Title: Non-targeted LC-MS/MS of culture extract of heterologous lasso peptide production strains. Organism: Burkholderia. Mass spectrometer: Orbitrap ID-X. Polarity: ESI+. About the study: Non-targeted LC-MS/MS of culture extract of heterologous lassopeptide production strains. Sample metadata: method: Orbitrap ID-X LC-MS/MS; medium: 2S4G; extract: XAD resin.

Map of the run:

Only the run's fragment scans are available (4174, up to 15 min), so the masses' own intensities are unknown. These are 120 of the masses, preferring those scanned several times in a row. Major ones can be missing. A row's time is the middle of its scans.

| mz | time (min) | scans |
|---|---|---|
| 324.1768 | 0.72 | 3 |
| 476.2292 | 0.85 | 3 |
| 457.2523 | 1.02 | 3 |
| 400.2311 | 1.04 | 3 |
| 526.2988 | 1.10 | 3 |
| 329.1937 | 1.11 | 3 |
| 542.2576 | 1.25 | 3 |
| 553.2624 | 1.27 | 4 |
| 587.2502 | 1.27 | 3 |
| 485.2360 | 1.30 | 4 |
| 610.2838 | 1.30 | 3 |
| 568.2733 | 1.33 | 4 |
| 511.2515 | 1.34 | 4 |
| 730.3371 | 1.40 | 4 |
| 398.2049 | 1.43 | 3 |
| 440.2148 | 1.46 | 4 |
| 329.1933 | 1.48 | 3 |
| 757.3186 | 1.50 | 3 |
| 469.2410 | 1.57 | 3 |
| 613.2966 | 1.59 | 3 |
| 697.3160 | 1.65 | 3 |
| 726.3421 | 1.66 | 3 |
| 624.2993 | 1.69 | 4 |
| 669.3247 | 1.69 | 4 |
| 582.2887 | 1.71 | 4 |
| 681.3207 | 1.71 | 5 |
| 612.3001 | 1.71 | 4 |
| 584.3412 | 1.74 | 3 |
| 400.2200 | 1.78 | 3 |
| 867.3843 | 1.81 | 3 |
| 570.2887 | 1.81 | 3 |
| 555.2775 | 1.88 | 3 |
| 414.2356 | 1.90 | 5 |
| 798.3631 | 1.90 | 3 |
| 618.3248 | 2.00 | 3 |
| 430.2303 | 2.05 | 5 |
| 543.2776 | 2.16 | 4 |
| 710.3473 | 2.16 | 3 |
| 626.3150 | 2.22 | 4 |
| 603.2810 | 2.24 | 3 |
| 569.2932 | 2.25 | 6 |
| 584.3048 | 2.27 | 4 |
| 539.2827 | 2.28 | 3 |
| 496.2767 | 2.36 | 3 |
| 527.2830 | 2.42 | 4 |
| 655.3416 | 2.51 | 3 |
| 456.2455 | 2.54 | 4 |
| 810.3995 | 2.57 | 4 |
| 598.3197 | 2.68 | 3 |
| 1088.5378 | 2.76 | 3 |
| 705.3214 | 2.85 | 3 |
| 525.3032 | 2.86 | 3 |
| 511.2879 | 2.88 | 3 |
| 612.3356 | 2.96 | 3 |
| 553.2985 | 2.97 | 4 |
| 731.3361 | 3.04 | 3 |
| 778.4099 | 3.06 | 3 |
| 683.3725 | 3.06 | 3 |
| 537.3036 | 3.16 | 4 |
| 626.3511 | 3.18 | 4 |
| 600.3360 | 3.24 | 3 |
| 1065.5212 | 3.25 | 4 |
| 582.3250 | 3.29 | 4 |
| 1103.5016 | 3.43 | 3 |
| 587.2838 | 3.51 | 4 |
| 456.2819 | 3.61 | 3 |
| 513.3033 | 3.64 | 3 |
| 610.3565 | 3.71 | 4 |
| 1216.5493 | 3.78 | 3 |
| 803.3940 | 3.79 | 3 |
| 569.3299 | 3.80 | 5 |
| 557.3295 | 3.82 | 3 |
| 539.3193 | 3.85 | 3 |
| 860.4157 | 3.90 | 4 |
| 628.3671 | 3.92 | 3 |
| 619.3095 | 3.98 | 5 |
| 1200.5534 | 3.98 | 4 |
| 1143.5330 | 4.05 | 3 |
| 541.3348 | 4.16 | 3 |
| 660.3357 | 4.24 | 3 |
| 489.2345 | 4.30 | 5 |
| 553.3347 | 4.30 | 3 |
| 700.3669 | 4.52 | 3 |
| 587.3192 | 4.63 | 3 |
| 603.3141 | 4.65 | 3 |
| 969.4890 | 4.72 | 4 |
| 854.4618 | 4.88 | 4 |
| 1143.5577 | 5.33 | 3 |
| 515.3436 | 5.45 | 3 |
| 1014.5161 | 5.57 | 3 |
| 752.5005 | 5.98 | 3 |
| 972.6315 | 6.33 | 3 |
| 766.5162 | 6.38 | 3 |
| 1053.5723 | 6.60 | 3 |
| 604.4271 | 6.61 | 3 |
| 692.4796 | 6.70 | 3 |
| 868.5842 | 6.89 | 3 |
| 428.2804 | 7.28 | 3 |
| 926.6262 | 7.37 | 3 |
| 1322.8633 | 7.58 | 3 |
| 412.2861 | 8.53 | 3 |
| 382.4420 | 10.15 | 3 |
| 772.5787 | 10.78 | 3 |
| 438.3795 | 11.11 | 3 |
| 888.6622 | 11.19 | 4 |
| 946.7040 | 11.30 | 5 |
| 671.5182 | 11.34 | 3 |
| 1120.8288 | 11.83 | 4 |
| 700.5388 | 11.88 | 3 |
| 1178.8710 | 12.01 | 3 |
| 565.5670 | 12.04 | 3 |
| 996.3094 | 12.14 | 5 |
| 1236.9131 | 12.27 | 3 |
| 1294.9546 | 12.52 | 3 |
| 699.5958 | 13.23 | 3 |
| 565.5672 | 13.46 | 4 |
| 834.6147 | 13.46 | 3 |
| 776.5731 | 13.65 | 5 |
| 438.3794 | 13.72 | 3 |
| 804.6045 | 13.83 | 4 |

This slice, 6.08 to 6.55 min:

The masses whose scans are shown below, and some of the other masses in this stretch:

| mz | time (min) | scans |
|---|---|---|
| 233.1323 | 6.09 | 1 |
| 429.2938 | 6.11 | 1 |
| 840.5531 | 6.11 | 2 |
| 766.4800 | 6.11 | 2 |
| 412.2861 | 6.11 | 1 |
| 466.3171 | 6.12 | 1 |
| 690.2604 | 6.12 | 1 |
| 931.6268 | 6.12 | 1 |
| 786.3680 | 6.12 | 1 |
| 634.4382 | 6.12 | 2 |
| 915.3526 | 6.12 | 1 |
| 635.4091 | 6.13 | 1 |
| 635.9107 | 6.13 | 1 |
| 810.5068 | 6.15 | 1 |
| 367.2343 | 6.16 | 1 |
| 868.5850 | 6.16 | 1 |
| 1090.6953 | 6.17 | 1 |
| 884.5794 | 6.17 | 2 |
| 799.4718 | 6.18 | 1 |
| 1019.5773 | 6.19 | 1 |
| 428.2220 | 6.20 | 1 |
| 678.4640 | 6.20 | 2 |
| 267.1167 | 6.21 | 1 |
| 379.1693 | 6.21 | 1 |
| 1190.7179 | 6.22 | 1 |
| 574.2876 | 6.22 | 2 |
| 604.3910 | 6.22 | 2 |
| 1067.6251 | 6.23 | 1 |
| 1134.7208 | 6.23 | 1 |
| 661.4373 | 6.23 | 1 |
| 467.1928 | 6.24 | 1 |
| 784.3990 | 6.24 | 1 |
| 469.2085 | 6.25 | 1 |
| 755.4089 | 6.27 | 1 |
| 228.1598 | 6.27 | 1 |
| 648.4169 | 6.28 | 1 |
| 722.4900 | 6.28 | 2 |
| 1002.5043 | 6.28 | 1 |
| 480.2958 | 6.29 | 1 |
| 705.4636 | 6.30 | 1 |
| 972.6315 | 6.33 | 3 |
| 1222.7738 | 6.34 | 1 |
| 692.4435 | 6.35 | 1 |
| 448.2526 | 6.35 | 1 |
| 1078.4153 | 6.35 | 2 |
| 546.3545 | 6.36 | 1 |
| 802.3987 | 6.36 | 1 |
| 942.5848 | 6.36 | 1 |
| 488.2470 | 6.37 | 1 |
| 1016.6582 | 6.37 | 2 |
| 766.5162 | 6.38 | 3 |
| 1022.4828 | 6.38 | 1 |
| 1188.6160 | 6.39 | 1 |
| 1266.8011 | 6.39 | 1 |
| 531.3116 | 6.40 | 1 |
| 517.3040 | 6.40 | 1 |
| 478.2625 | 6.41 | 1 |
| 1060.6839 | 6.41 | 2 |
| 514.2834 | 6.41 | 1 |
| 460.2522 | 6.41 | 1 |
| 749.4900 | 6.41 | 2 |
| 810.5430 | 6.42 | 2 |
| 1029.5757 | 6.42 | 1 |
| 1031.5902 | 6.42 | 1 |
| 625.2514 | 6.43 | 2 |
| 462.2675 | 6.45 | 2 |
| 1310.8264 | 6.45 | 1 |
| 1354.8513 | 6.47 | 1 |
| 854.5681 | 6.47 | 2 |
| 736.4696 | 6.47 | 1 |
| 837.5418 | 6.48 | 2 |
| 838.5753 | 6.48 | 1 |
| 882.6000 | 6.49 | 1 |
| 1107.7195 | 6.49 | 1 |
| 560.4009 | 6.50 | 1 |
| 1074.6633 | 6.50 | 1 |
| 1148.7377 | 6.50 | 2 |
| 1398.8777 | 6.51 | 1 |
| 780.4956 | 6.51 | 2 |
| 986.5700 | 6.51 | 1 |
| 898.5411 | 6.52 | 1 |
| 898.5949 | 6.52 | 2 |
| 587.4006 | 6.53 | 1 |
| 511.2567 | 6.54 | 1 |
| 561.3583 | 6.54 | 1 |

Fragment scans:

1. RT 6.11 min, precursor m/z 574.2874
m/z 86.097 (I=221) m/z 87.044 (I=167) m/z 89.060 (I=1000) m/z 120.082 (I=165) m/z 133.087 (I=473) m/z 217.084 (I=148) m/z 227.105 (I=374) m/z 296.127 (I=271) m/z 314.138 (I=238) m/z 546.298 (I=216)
Likely formula C28H39N5O8 ([M+H]+, ion C28H40N5O8+). A better scan would help confirm this.
Annotated peaks: m/z 86.097 C5H12N+; m/z 87.044 C4H7O2+; m/z 120.082 C8H10N+; m/z 217.084 C11H11N3O2+•; m/z 227.105 C13H13N3O+•; m/z 314.138 C18H20NO4+

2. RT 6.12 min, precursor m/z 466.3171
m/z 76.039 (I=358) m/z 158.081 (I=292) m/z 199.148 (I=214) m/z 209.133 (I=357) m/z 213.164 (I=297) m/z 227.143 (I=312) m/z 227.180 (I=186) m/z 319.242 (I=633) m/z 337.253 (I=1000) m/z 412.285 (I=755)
Neutral formula C26H43NO6 ([M+H]+); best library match glycocholic acid, SMILES CC(CCC(O)=NCC(=O)O)C1CCC2C3C(O)CC4CC(O)CCC4(C)C3CC(O)C12C.
Annotated peaks: m/z 76.039 C2H6NO2+; m/z 158.081 C7H12NO3+ from *C(C)CCC(O)=NCC(=O)O; m/z 199.148 C15H19+; m/z 209.133 C16H17+; m/z 213.164 C16H21+; m/z 227.143 C16H19O+; m/z 227.180 C17H23+; m/z 319.242 C24H31+; m/z 337.253 C24H33O+; m/z 412.285 C26H38NO3+ loss of 3 H2O

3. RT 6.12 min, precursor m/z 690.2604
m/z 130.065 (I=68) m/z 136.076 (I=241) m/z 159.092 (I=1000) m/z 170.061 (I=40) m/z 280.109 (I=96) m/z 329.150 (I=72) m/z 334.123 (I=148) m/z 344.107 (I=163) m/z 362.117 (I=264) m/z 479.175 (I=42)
Likely formula C35H39N5O8S ([M+H]+, ion C35H40N5O8S+). Class: Polypeptides.
Annotated peaks: m/z 130.065 C9H8N+; m/z 136.076 C8H10NO+; m/z 159.092 C10H11N2+; m/z 170.061 C11H8NO+
Chance of each structure for C35H39N5O8S [M+H]+: CS(=O)CCC(NC=O)C(=O)NC(Cc1c[nH]c2ccccc12)C(=O)NC(Cc1ccc(O)cc1)C(=O)NC(Cc1ccccc1)C(=O)O (in silico), p=15%; other, p=85%

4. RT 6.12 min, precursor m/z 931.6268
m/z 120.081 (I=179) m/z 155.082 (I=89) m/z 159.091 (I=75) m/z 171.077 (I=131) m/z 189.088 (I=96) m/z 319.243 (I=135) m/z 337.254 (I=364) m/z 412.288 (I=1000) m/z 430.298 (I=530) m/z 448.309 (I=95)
Comes out with scan 2, and together they fit one molecule, C26H43NO6, as [M+H]+ there and [2M+H]+ here. So this ion is probably C52H87N2O12+.
Annotated peaks: m/z 120.081 C8H10N+; m/z 159.091 C10H11N2+; m/z 171.077 C7H11N2O3+; m/z 189.088 C7H13N2O4+; m/z 319.243 C24H31+; m/z 337.254 C24H33O+; m/z 412.288 C29H36N2+•; m/z 430.298 C29H38N2O+•

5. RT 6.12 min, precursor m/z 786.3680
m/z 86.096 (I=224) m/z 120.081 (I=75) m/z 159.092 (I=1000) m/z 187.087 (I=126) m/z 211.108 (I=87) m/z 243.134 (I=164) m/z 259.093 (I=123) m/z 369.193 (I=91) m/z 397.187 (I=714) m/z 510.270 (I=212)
Fragments with one fitting formula: 159.092 C10H11N2+, 120.081 C8H10N+, 86.096 C5H12N+. No confident formula. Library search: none.

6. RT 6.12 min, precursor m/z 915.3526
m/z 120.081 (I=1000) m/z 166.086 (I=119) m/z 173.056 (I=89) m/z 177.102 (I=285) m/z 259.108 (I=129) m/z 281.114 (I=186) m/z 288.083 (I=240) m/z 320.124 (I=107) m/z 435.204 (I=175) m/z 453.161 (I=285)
Fragments with one fitting formula: 173.056 C6H9N2O4+, 120.081 C8H10N+. No confident formula. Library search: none.

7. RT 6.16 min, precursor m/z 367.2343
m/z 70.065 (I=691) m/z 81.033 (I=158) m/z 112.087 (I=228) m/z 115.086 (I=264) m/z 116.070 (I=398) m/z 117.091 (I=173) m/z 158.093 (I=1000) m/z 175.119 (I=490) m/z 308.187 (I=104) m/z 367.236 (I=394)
Likely formula C18H30N4O4 ([M+H]+, ion C18H31N4O4+).
Annotated peaks: m/z 70.065 C4H8N+; m/z 81.033 C5H5O+; m/z 112.087 C5H10N3+; m/z 115.086 C5H11N2O+; m/z 116.070 C5H10NO2+; m/z 117.091 C6H13O2+; m/z 158.093 C6H12N3O2+; m/z 175.119 C6H15N4O2+; m/z 367.236 C18H31N4O4+ precursor
Chance of each structure for C18H30N4O4 [M+H]+: NC(N)=NCCCC(NC(=O)CCCCCCCc1ccco1)C(=O)O (in silico), p=12%; CCC=CCC1C(=O)CCC1CC(=O)NC(CCCNC(=N)N)C(=O)O (in silico), p=5%; other, p=83%

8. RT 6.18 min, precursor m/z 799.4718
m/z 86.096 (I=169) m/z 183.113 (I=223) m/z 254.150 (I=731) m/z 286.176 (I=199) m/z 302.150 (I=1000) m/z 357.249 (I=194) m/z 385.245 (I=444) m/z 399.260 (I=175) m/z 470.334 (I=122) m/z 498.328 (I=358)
Fragments with one fitting formula: 86.096 C5H12N+. No confident formula. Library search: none.

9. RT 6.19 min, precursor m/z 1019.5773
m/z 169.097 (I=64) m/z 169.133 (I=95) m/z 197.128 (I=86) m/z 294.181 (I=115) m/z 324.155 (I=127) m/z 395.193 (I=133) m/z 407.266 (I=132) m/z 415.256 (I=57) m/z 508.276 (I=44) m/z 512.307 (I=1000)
Tentative composition C48H79N10O14+. Another ion of the same compound would help confirm this.
Annotated peaks: m/z 169.097 C8H13N2O2+; m/z 169.133 C9H17N2O+; m/z 197.128 C10H17N2O2+; m/z 294.181 C15H24N3O3+; m/z 324.155 C15H22N3O5+

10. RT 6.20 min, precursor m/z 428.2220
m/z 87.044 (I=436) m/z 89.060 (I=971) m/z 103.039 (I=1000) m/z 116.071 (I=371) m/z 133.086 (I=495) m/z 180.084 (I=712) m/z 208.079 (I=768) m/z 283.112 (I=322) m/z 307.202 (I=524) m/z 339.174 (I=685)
Formula candidates: C20H34N3O5S+ 0.56. If right, neutral C20H33N3O5S, [M+H]+. Assuming C20H34N3O5S+: assigned ions: 339.174 C17H27N2O3S+, 307.202 C17H27N2O3+, 283.112 C13H19N2O3S+, 208.079 C11H14NOS+, 180.084 C10H14NS+, 116.071 C5H10NO2+, 103.039 C4H7O3+, 87.044 C4H7O2+. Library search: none.

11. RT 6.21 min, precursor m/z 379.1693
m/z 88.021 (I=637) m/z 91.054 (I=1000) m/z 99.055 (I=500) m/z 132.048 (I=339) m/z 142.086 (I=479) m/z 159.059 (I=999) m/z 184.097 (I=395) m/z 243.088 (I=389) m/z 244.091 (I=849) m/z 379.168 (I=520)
Composition C19H27N2O4S+; not identified further.
Annotated peaks: m/z 88.021 C3H6NS+; m/z 91.054 C7H7+; m/z 99.055 C4H7N2O+; m/z 132.048 C5H10NOS+; m/z 142.086 C7H12NO2+; m/z 159.059 C6H11N2OS+; m/z 184.097 C9H14NO3+; m/z 244.091 C15H16OS+•; m/z 379.168 C19H27N2O4S+ precursor
Chance of each structure for C19H28N2O5S [M+H-H2O]+: CC(C)(CO)C(O)C(=O)NCCC(=O)NCCSC(=O)Cc1ccccc1 (in silico), p=13%; other, p=87%

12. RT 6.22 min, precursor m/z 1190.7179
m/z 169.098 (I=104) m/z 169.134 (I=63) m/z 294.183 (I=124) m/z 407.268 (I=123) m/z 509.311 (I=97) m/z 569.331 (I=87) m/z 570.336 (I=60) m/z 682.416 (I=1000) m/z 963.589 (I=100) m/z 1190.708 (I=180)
Fragments with one fitting formula: 169.134 C9H17N2O+, 169.098 C8H13N2O2+. No confident formula. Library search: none.

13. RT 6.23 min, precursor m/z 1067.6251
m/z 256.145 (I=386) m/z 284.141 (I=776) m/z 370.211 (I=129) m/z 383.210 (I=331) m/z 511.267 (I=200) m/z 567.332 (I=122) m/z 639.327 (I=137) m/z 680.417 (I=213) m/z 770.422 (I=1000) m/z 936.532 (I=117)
No confident formula. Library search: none.

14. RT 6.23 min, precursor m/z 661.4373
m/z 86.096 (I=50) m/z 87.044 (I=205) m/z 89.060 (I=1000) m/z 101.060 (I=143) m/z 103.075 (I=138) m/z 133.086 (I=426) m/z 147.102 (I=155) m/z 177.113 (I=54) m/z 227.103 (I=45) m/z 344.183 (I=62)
Composition C31H65O14+; not identified further. Another ion of the same compound would help confirm this.
Annotated peaks: m/z 87.044 C4H7O2+; m/z 89.060 C4H9O2+; m/z 101.060 C5H9O2+; m/z 103.075 C5H11O2+; m/z 133.086 C6H13O3+; m/z 147.102 C7H15O3+; m/z 177.113 C8H17O4+

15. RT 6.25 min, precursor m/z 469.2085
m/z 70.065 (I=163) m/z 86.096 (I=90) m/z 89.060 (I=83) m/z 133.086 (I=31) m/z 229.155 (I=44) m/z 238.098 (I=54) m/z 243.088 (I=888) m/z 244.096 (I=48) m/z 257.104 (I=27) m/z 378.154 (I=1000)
Tentative composition C24H29N4O6+. The call may need more than this one scan.
Annotated peaks: m/z 70.065 C4H8N+; m/z 86.096 C5H12N+; m/z 229.155 C11H21N2O3+; m/z 238.098 C14H12N3O+; m/z 243.088 C12H11N4O2+; m/z 378.154 C17H22N4O6+•
Chance of each structure for C24H28N4O6 [M+H]+: CC(O)C(NC(=O)C(N)Cc1c[nH]c2ccccc12)C(=O)NC(Cc1ccc(O)cc1)C(=O)O, p=40%; other, p=60%

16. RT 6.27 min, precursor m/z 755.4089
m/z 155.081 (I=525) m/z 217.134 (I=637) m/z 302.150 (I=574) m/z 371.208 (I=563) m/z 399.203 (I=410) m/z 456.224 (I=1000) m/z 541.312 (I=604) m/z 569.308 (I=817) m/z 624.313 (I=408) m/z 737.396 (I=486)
Likely formula C37H54N8O9 ([M+H]+, ion C37H55N8O9+). Class: Carboxylic acids and derivatives.
Annotated peaks: m/z 217.134 C13H17N2O+; m/z 302.150 C16H20N3O3+; m/z 569.308 C29H41N6O6+; m/z 624.313 C31H42N7O7+; m/z 737.396 C37H53N8O8+ loss of H2O

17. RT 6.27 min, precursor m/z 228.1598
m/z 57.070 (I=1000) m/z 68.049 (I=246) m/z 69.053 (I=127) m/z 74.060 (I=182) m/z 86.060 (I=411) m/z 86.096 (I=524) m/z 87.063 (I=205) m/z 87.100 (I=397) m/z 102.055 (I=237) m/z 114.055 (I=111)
Likely formula C12H21NO3 ([M+H]+, ion C12H22NO3+). Class: Carboxylic acids and derivatives.
Annotated peaks: m/z 57.070 C4H9+; m/z 68.049 C4H6N+; m/z 74.060 C3H8NO+; m/z 86.060 C4H8NO+; m/z 86.096 C5H12N+; m/z 102.055 C4H8NO2+; m/z 114.055 C5H8NO2+

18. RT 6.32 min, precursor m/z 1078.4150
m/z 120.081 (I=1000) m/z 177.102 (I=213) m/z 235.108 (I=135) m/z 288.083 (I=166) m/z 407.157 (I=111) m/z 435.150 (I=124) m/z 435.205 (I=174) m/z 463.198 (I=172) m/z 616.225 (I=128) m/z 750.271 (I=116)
Fragments with one fitting formula: 120.081 C8H10N+. No confident formula. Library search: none.

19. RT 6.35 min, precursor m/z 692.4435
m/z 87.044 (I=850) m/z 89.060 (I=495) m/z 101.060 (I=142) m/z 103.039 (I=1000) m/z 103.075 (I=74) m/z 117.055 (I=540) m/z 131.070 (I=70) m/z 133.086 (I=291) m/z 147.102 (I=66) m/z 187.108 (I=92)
Likely formula C31H62O15 ([M+NH4]+, ion C31H66NO15+).
Annotated peaks: m/z 87.044 C4H7O2+; m/z 89.060 C4H9O2+; m/z 101.060 C5H9O2+; m/z 103.039 C4H7O3+; m/z 103.075 C5H11O2+; m/z 117.055 C5H9O3+; m/z 131.070 C6H11O3+; m/z 133.086 C6H13O3+; m/z 147.102 C7H15O3+
Chance of each structure for C31H62O15 [M+NH4]+: COCCOCCOCCOCCOCCOCCOCCOCCOCCOCCOCCOCCOCC(=O)OC(C)(C)C, p=18%; COC(=O)CCOCCOCCOCCOCCOCCOCCOCCOCCOCCOCCOCCOCCOC(C)C, p=17%; CC(C)(C)OC(=O)CCOCCOCCOCCOCCOCCOCCOCCOCCOCCOCCOCCOCCO, p=12%; other, p=53%

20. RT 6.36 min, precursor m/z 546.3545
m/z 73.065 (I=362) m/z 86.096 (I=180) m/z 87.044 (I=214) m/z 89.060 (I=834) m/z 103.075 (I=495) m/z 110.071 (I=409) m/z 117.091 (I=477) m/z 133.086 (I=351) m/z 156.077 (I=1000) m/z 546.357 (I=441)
[M+H]+ of C30H47N3O6; probably His-CA, CC(CCC(=O)NC(Cc1cnc[nH]1)C(=O)O)C1CCC2C3C(O)CC4CC(O)CCC4(C)C3CC(O)C12C or a near isomer.
Annotated peaks: m/z 73.065 C4H9O+; m/z 86.096 C5H12N+; m/z 87.044 C4H7O2+; m/z 103.075 C5H11O2+; m/z 110.071 C5H8N3+; m/z 117.091 C6H13O2+; m/z 156.077 C6H10N3O2+; m/z 546.357 C30H48N3O6+ precursor

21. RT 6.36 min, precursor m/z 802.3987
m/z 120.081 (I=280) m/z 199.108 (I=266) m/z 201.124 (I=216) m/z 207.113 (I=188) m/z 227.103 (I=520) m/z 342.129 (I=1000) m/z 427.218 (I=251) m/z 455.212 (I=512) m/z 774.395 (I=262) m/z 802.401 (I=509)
Fragments with one fitting formula: 120.081 C8H10N+. No confident formula. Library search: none.

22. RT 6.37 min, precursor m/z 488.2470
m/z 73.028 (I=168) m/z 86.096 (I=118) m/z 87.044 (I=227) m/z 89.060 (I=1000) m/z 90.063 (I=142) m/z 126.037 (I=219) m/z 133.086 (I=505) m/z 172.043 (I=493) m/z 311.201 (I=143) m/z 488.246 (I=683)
Fragments with one fitting formula: 133.086 C6H13O3+, 89.060 C4H9O2+, 87.044 C4H7O2+, 86.096 C5H12N+, 73.028 C3H5O2+. No confident formula. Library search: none.

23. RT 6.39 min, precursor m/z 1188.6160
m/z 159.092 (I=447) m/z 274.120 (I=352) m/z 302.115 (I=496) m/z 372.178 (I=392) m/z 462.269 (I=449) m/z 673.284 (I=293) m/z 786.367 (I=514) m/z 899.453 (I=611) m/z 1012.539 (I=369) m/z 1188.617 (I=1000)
Fragments with one fitting formula: 159.092 C10H11N2+. No confident formula. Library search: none.

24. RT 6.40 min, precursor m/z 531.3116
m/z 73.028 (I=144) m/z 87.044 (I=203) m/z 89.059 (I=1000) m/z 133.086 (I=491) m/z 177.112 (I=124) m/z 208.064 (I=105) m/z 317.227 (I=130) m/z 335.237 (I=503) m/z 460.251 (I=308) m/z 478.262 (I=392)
Likely formula C26H43NO7S ([M+NH4]+, ion C26H47N2O7S+).
Annotated peaks: m/z 73.028 C3H5O2+; m/z 87.044 C4H7O2+; m/z 208.064 C7H14NO4S+; m/z 460.251 C26H38NO4S+; m/z 478.262 C26H40NO5S+ loss of 2 H2O + NH3
Chance of each structure for C26H43NO7S [M+NH4]+: 7-oxo-taurodeoxycholate, CC(CCC(=O)NCCS(=O)(=O)O)C1CCC2C3C(=O)CC4CC(O)CCC4(C)C3CC(O)C12C, p=45%; other, p=55%

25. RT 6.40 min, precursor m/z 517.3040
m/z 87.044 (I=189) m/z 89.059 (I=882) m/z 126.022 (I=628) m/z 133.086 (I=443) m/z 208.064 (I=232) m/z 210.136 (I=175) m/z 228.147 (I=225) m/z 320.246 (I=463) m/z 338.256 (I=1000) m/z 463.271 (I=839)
Precursor loses 3 H2O to 463.271. Fragments with one fitting formula: 133.086 C6H13O3+, 89.059 C4H9O2+, 87.044 C4H7O2+. Formula candidates: C25H46N2O7P+ 0.11. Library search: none.

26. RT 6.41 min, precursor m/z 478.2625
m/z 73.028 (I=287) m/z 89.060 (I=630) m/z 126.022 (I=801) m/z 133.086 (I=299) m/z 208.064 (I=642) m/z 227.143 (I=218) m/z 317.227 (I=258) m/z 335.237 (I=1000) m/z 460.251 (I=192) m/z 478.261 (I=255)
Appears at about the same time as scan 24, and together they fit one molecule, C26H43NO7S, as [M+NH4]+ there and [M+H-2H2O]+ here. The ion is then C26H40NO5S+.
Annotated peaks: m/z 73.028 C3H5O2+; m/z 126.022 C2H8NO3S+; m/z 208.064 C7H14NO4S+; m/z 227.143 C16H19O+; m/z 317.227 C24H29+; m/z 335.237 C24H31O+; m/z 460.251 C26H38NO4S+ loss of H2O; m/z 478.261 C26H40NO5S+ precursor
Chance of each structure for C26H43NO7S [M+H-2H2O]+: 7-oxo-taurodeoxycholate, CC(CCC(=O)NCCS(=O)(=O)O)C1CCC2C3C(=O)CC4CC(O)CCC4(C)C3CC(O)C12C, p=12%; other, p=88%

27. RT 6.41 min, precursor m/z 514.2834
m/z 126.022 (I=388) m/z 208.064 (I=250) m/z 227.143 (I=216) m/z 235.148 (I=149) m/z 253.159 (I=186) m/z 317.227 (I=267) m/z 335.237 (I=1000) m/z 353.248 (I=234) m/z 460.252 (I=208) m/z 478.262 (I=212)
Appears at about the same time as scan 24, and together they fit one molecule, C26H43NO7S, as [M+NH4]+ there and [M+H]+ here. Tentatively 7-oxo-taurodeoxycholate, CC(CCC(=O)NCCS(=O)(=O)O)C1CCC2C3C(=O)CC4CC(O)CCC4(C)C3CC(O)C12C (C26H43NO7S, [M+H]+).
Annotated peaks: m/z 126.022 C2H8NO3S+; m/z 208.064 C7H14NO4S+; m/z 227.143 C16H19O+; m/z 235.148 C18H19+; m/z 253.159 C18H21O+; m/z 317.227 C24H29+; m/z 335.237 C24H31O+; m/z 353.248 C24H33O2+; m/z 460.252 C26H38NO4S+ loss of 3 H2O; m/z 478.262 C26H40NO5S+ loss of 2 H2O
Chance of each structure for C26H43NO7S [M+H]+: 7-oxo-taurodeoxycholate, CC(CCC(=O)NCCS(=O)(=O)O)C1CCC2C3C(=O)CC4CC(O)CCC4(C)C3CC(O)C12C, p=53%; other, p=47%

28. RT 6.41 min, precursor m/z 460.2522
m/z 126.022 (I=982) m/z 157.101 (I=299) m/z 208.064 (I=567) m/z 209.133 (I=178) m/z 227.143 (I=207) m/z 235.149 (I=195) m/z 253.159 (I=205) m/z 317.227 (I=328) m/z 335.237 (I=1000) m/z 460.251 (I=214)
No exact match. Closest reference: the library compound, CC(CCC(=O)NCCS(=O)(=O)O)C1CCC2C3C(O)CC4CC(=O)CCC4(C)C3CC(O)C12C ([M+H-2H2O]+ 478.2622), shifted by -18.0106 (-H2O). Ion formula C26H38NO4S+. Treat the relationship as a lead only.
Annotated peaks: m/z 126.022 C2H8NO3S+; m/z 157.101 C12H13+; m/z 208.064 C7H14NO4S+; m/z 209.133 C16H17+; m/z 227.143 C16H19O+; m/z 235.149 C18H19+; m/z 253.159 C18H21O+; m/z 317.227 C24H29+; m/z 335.237 C24H31O+; m/z 460.251 C26H38NO4S+ precursor

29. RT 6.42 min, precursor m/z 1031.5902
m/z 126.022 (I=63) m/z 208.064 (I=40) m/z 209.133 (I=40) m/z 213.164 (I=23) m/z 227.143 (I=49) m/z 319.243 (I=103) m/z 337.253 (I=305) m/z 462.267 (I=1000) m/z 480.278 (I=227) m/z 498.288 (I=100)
Composition C52H91N2O14S2+; not identified further. Class: Steroids and steroid derivatives.
Annotated peaks: m/z 126.022 C2H8NO3S+; m/z 227.143 C16H19O+; m/z 462.267 C26H40NO4S+

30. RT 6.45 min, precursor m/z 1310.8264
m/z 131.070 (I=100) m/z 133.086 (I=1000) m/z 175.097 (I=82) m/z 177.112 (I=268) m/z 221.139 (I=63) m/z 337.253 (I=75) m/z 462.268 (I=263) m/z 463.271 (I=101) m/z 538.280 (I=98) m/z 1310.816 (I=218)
Fragments with one fitting formula: 133.086 C6H13O3+, 131.070 C6H11O3+. No confident formula. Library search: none.

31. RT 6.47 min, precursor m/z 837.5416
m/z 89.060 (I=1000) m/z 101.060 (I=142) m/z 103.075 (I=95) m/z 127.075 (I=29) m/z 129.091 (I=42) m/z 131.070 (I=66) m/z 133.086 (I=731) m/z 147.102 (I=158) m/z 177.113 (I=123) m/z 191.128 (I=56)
Fragments with one fitting formula: 147.102 C7H15O3+, 133.086 C6H13O3+, 131.070 C6H11O3+, 103.075 C5H11O2+, 101.060 C5H9O2+, 89.060 C4H9O2+. No confident formula. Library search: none.

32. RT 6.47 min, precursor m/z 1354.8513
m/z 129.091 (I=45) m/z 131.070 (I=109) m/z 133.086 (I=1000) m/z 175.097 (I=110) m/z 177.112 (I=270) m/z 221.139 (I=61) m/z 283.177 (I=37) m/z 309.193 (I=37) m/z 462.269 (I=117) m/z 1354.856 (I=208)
Fragments with one fitting formula: 133.086 C6H13O3+, 131.070 C6H11O3+. No confident formula. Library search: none.

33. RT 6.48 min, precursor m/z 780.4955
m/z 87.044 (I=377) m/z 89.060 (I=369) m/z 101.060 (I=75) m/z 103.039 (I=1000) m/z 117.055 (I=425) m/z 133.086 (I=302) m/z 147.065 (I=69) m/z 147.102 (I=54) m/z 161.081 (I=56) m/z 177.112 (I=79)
Likely formula C35H70O17 ([M+NH4]+, ion C35H74NO17+).
Annotated peaks: m/z 87.044 C4H7O2+; m/z 89.060 C4H9O2+; m/z 101.060 C5H9O2+; m/z 103.039 C4H7O3+; m/z 117.055 C5H9O3+; m/z 133.086 C6H13O3+; m/z 147.065 C6H11O4+; m/z 147.102 C7H15O3+; m/z 161.081 C7H13O4+; m/z 177.112 C8H17O4+
Chance of each structure for C35H70O17 [M+NH4]+: COCCOCCOCCOCCOCCOCCOCCOCCOCCOCCOCCOCCOCCOCCOCC(=O)OC(C)(C)C, p=34%; CC(C)(C)OC(=O)CCOCCOCCOCCOCCOCCOCCOCCOCCOCCOCCOCCOCCOCCOCCO, p=4%; other, p=62%

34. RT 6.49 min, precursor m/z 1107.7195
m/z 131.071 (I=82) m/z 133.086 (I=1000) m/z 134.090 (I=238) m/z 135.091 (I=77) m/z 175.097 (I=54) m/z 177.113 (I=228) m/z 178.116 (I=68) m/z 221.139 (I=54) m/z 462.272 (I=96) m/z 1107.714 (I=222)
Likely formula C26H54O11 ([2M+Na]+, ion C52H108NaO22+). Class: Organooxygen compounds. Another ion of the same compound would help confirm this.
Annotated peaks: m/z 131.071 C6H11O3+; m/z 133.086 C6H13O3+; m/z 175.097 C8H15O4+; m/z 177.113 C8H17O4+; m/z 221.139 C10H21O5+; m/z 1107.714 C52H108NaO22+ precursor

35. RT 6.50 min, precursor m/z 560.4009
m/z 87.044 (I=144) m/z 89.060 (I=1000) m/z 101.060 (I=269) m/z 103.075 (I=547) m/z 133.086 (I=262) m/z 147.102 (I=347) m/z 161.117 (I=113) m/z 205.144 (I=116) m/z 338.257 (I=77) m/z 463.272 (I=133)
Likely formula C26H54O11 ([M+NH4]+, ion C26H58NO11+).
Annotated peaks: m/z 87.044 C4H7O2+; m/z 89.060 C4H9O2+; m/z 101.060 C5H9O2+; m/z 103.075 C5H11O2+; m/z 133.086 C6H13O3+; m/z 147.102 C7H15O3+; m/z 161.117 C8H17O3+; m/z 205.144 C10H21O4+

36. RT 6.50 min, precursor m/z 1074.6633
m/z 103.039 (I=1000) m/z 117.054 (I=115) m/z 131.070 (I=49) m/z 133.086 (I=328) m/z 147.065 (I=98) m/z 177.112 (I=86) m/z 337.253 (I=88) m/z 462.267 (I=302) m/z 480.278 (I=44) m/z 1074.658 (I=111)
Fragments with one fitting formula: 117.054 C5H9O3+, 103.039 C4H7O3+. No confident formula. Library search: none.

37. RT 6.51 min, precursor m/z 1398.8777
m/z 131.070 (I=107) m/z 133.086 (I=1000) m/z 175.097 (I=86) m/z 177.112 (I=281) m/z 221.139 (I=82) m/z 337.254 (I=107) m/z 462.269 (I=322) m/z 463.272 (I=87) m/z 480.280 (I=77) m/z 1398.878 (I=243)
Fragments with one fitting formula: 133.086 C6H13O3+, 131.070 C6H11O3+. No confident formula. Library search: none.

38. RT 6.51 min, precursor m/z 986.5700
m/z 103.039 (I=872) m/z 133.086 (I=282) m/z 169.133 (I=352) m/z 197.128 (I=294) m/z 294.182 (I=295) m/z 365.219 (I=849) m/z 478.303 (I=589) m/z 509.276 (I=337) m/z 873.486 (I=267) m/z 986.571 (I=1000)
Fragments with one fitting formula: 169.133 C9H17N2O+, 133.086 C6H13O3+, 103.039 C4H7O3+. No confident formula. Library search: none.

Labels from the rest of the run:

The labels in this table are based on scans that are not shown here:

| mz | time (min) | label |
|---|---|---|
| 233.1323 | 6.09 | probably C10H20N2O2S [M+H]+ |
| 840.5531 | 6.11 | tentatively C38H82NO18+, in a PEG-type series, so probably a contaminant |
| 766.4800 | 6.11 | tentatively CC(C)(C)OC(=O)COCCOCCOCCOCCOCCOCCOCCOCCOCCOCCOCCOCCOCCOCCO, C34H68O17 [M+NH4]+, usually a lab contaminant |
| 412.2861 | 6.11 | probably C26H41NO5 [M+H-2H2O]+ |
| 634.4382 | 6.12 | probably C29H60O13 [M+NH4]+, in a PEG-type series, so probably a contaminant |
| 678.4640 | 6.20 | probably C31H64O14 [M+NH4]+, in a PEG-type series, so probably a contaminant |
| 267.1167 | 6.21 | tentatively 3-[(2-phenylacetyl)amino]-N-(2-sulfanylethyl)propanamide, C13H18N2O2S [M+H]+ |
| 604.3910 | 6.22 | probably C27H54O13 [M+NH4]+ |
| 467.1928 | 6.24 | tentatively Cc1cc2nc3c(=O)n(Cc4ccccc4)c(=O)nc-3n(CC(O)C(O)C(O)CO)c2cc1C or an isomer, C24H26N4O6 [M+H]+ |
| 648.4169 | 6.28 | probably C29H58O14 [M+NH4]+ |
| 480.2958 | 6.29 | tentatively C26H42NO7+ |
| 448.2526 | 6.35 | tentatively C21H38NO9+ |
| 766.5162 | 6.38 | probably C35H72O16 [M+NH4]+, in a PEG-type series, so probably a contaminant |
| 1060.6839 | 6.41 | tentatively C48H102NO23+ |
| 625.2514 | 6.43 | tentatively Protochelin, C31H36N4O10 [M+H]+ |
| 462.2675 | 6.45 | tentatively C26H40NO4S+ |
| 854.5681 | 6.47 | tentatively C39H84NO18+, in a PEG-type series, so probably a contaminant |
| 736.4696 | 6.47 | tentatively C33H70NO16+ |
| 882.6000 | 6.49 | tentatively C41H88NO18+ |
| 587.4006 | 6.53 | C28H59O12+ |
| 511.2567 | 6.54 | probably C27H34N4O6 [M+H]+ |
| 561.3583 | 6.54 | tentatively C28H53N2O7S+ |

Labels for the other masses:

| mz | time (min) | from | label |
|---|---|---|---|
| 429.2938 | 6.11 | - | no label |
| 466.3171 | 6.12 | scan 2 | putatively glycocholic acid, C26H43NO6 [M+H]+ |
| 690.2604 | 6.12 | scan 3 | probably C35H39N5O8S [M+H]+ |
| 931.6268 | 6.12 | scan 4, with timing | probably [2M+H]+ of the molecule that gives 466.3171 (putatively glycocholic acid) |
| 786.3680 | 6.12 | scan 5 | no label |
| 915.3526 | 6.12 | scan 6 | no label |
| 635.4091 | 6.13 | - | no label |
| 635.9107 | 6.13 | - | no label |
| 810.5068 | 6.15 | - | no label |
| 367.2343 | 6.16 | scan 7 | probably C18H30N4O4 [M+H]+ |
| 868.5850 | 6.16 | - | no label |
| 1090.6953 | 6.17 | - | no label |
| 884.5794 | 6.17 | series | likely a PEG-type polymer or detergent, one of a series with steps of C2H4O |
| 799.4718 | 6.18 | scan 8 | no label |
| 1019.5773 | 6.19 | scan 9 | tentatively C48H79N10O14+ |
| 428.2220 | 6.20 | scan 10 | no label |
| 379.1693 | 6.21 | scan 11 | C19H27N2O4S+ |
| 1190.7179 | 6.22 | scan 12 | no label |
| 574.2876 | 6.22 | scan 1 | probably C28H39N5O8 [M+H]+ |
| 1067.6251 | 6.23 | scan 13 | no label |
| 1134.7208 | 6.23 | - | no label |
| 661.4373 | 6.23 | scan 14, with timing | probably [M+H]+ of the molecule that gives 678.4640 (C31H64O14), in a PEG-type series, so probably a contaminant |
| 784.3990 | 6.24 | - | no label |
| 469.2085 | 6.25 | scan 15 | tentatively C24H29N4O6+ |
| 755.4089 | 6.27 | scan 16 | probably C37H54N8O9 [M+H]+ |
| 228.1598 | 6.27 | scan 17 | probably C12H21NO3 [M+H]+ |
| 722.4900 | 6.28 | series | likely a PEG-type polymer or detergent, one of a series with steps of C2H4O |
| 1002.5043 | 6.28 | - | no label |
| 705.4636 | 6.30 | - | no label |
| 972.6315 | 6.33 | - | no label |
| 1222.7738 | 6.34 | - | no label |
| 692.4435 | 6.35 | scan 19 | probably C31H62O15 [M+NH4]+ |
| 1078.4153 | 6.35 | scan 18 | no label |
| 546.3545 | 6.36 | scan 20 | likely His-CA or an isomer, C30H47N3O6 [M+H]+ |
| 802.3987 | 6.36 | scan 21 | no label |
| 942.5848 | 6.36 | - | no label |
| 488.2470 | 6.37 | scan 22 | no label |
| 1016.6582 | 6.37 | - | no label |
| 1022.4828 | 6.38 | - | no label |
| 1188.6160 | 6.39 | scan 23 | no label |
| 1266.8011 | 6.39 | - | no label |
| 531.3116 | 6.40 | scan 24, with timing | probably [M+NH4]+ of the molecule that gives 514.2834 (tentatively 7-oxo-taurodeoxycholate) |
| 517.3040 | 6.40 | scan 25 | no label |
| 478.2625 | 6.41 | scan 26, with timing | probably [M+H-2H2O]+ of the molecule that gives 514.2834 (tentatively 7-oxo-taurodeoxycholate) |
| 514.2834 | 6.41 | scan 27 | tentatively 7-oxo-taurodeoxycholate, C26H43NO7S [M+H]+ |
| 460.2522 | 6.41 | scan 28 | C26H38NO4S+ |
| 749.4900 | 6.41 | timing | probably [M+H]+ of the molecule that gives 766.5162 (C35H72O16), in a PEG-type series, so probably a contaminant |
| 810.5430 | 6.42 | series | likely a PEG-type polymer or detergent, one of a series with steps of C2H4O |
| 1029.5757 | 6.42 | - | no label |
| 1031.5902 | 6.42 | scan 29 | C52H91N2O14S2+ |
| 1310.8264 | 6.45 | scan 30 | no label |
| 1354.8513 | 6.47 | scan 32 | no label |
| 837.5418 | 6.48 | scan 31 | no label |
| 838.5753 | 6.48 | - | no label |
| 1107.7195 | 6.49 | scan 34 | probably C26H54O11 [2M+Na]+ |
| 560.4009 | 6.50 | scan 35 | probably C26H54O11 [M+NH4]+ |
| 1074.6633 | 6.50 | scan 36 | no label |
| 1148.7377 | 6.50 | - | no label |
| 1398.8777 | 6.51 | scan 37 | no label |
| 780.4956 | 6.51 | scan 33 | probably C35H70O17 [M+NH4]+ |
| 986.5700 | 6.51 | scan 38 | no label |
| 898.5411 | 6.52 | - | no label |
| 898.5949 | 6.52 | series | likely a PEG-type polymer or detergent, one of a series with steps of C2H4O |

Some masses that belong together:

- At 6.12 min, 2 masses probably come from one molecule, putatively glycocholic acid (C26H43NO6): 466.3171 [M+H]+ and 931.6268 [2M+H]+.
- At 6.20 min, 2 masses probably come from one molecule, C31H64O14, in a PEG-type series, so probably a contaminant: 678.4640 [M+NH4]+ and 661.4373 [M+H]+.
- At 6.38 min, 2 masses probably come from one molecule, C35H72O16, in a PEG-type series, so probably a contaminant: 766.5162 [M+NH4]+ and 749.4900 [M+H]+.
- At 6.41 min, 3 masses probably come from one molecule, tentatively 7-oxo-taurodeoxycholate (C26H43NO7S): 514.2834 [M+H]+, 531.3116 [M+NH4]+ and 478.2625 [M+H-2H2O]+.